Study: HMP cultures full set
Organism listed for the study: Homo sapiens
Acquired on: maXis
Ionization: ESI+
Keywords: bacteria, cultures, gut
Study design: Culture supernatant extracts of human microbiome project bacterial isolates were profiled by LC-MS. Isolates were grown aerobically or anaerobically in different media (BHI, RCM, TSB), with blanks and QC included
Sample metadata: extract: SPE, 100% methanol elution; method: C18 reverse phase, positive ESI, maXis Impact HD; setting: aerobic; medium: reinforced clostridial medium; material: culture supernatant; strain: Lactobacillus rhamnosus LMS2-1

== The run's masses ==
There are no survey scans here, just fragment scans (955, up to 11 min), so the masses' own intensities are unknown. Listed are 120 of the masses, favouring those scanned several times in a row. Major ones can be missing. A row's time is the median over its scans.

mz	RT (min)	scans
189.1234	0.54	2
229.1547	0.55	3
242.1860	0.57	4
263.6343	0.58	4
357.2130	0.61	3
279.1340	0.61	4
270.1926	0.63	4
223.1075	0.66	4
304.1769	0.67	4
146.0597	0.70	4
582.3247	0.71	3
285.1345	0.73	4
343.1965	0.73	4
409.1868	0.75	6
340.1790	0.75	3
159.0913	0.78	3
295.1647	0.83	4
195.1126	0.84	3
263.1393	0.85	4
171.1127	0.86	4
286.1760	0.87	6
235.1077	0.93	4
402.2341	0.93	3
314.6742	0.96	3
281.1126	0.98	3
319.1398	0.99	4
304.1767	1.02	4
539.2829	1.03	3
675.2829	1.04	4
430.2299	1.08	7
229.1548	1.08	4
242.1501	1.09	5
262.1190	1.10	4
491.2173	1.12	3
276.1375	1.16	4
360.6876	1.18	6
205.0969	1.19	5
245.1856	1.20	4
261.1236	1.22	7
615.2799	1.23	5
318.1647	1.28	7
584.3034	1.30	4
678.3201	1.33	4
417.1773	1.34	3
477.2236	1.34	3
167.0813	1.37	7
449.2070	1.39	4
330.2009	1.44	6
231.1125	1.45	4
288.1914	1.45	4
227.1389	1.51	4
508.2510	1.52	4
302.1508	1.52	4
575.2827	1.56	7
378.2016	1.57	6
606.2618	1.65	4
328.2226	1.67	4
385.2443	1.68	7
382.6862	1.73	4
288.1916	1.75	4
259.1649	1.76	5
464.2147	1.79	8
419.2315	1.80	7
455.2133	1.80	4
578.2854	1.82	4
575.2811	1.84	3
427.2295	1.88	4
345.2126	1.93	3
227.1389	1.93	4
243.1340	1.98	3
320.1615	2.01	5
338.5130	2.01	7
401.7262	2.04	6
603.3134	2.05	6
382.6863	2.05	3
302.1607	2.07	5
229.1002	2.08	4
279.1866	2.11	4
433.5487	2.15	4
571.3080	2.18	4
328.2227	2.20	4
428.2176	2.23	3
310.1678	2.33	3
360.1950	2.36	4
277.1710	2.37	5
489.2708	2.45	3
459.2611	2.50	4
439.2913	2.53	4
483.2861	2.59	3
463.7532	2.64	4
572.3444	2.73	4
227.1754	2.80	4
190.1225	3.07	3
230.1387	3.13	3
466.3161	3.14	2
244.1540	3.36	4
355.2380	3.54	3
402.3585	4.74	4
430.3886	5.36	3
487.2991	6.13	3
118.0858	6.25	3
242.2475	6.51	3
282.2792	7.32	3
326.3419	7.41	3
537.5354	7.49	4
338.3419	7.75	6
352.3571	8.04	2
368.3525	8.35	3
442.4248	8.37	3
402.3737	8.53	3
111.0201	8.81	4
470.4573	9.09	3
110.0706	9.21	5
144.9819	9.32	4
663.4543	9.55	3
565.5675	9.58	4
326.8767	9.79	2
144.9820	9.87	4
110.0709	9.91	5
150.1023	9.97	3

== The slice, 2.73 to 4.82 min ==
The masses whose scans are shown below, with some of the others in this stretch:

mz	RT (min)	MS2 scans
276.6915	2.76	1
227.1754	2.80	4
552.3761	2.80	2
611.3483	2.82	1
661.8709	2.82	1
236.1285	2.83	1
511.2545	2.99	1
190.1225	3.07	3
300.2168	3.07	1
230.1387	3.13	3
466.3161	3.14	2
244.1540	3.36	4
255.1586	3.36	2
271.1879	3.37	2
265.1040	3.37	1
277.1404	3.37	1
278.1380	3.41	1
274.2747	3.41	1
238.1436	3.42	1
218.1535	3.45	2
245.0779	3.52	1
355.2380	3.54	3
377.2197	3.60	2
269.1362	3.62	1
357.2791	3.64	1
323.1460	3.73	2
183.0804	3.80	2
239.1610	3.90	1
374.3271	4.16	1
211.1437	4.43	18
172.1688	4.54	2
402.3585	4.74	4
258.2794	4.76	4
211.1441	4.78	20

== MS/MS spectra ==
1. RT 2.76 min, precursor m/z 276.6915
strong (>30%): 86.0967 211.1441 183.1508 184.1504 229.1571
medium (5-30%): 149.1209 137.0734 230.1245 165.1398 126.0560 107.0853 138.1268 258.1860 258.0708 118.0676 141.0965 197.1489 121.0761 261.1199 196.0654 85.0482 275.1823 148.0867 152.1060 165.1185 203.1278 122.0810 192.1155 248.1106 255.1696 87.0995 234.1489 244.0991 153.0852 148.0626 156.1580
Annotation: Formula: undetermined. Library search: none.

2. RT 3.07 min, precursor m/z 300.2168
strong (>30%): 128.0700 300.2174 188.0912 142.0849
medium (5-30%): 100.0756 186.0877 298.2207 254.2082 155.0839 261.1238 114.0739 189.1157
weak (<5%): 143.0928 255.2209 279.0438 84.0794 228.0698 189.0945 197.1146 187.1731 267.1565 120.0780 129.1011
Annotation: Ion C16H30NO4+, likely [M+H]+ of C16H29NO4; structure open. Likely class: Carboxylic acids and derivatives.
Peaks:
300.2174 C16H30NO4+ precursor
188.0912 C8H14NO4+
155.0839 C12H11+
142.0849 C7H12NO2+
128.0700 C6H10NO2+
100.0756 C5H10NO+
84.0794 C5H10N+
Possible structures for C16H29NO4 [M+H]+ (probability):
22% 4-(2-ethylhexoxy)-4-oxo-2-pyrrolidin-1-ylbutanoic acid, CCCCC(CC)COC(=O)CC(C(=O)O)N1CCCC1
8% CCCCC(CC)COC(=O)CCN1CCCC1C(=O)O (in silico)
70% something else

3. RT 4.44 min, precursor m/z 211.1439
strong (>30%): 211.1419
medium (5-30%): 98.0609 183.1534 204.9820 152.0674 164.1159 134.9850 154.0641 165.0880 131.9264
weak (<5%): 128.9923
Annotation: Ion C11H19N2O2+, likely [M+H]+ of C11H18N2O2; structure open.

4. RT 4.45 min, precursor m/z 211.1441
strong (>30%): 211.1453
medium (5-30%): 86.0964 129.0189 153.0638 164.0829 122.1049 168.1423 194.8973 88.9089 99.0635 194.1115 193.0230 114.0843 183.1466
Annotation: Small ions: 86.0964 C5H12N+. Formula: undetermined. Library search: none.

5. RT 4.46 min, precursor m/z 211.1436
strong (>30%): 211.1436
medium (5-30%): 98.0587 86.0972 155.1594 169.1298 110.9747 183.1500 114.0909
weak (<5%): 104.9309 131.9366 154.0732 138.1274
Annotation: [M+H]+ of C11H18N2O2; a weak lead is Cyclo(proline-leucine), CC(C)CC1NC(=O)C2CCCN2C1=O or something close to it. Likely class: Carboxylic acids and derivatives.
Peaks:
211.1436 C11H19N2O2+ precursor
154.0732 C7H10N2O2+•
138.1274 C9H16N+
114.0909 C6H12NO+
98.0587 C5H8NO+
86.0972 C5H12N+

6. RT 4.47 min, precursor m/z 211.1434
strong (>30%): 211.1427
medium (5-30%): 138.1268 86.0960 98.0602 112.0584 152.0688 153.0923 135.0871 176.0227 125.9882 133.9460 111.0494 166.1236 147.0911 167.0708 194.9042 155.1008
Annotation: Ion C11H19N2O2+, likely [M+H]+ of C11H18N2O2; structure open.

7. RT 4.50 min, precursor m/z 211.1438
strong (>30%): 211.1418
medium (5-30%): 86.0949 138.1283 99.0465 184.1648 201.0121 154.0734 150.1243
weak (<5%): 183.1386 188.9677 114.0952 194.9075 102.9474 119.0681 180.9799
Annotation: Ion C11H19N2O2+, likely [M+H]+ of C11H18N2O2; structure open.

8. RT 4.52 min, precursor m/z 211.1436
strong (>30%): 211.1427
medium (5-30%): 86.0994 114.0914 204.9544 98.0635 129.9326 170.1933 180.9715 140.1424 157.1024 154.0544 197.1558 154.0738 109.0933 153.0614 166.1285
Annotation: Ion formula probably C11H19N2O2+.

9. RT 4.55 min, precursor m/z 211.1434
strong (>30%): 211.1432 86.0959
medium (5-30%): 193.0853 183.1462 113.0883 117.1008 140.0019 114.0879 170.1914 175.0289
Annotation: Ion C11H19N2O2+, likely [M+H]+ of C11H18N2O2; structure open.

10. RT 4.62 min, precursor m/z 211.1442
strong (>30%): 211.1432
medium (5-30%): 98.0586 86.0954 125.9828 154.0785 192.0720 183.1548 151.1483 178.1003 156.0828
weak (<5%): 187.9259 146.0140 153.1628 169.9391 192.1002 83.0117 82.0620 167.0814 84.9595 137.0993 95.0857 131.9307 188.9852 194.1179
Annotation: Ion C11H19N2O2+, likely [M+H]+ of C11H18N2O2; structure open.

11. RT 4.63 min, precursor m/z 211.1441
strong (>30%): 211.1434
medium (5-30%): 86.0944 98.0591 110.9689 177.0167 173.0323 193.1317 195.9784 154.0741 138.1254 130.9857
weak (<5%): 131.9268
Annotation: Ion C11H19N2O2+, likely [M+H]+ of C11H18N2O2; structure open.

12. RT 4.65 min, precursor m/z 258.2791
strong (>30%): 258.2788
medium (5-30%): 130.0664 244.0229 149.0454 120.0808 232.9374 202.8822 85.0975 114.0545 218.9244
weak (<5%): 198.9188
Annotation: Ion formula probably C16H36NO+.

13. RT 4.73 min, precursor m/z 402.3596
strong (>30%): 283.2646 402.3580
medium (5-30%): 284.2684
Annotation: Ion formula probably C23H48NO4+. This scan alone may not settle the call.

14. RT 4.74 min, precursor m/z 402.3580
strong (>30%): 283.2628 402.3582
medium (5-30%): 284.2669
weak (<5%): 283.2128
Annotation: [M]+ of C23H48NO4; a weak lead is 2-hexadecanoyloxyethyl-bis(2-hydroxyethyl)-methylazanium, CCCCCCCCCCCCCCCC(=O)OCC[N+](C)(CCO)CCO or something close to it. This scan alone may not settle the call.
Peaks:
402.3582 C23H48NO4+ precursor
283.2628 C18H35O2+

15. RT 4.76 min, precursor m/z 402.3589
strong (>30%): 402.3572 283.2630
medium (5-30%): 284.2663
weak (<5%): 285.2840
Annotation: Composition C23H48NO4+; not identified further. This scan alone may not settle the call.
Peaks:
402.3572 C23H48NO4+ precursor
283.2630 C18H35O2+

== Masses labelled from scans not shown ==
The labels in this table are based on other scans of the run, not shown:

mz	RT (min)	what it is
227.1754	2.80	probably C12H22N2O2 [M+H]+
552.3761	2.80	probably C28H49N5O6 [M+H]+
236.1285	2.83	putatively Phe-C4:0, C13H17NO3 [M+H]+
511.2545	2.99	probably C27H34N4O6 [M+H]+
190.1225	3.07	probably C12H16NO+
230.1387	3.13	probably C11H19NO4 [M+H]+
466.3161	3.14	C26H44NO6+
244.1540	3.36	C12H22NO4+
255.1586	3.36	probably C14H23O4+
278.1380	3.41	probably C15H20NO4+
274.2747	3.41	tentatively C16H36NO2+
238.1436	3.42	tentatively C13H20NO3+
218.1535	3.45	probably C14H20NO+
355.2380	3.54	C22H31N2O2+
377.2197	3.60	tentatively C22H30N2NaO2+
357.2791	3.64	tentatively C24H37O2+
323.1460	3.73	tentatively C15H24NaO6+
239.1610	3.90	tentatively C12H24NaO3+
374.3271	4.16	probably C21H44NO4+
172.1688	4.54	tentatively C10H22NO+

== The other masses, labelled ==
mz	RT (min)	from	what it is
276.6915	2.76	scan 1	not assigned
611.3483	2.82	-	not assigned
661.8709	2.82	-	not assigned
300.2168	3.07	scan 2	probably C16H29NO4 [M+H]+
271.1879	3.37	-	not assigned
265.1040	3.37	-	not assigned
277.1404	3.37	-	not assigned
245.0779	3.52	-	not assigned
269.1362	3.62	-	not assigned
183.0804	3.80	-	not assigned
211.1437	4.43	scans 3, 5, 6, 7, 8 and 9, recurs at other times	tentatively Cyclo(proline-leucine) or an isomer, C11H18N2O2 [M+H]+ (perhaps background, or a peak's tail)
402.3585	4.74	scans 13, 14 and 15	tentatively 2-hexadecanoyloxyethyl-bis(2-hydroxyethyl)-methylazanium or an isomer, C23H48NO4 [M]+, usually a lab contaminant
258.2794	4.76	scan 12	tentatively C16H36NO+
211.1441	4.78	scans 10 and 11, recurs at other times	probably C11H18N2O2 [M+H]+ (perhaps background, or a peak's tail)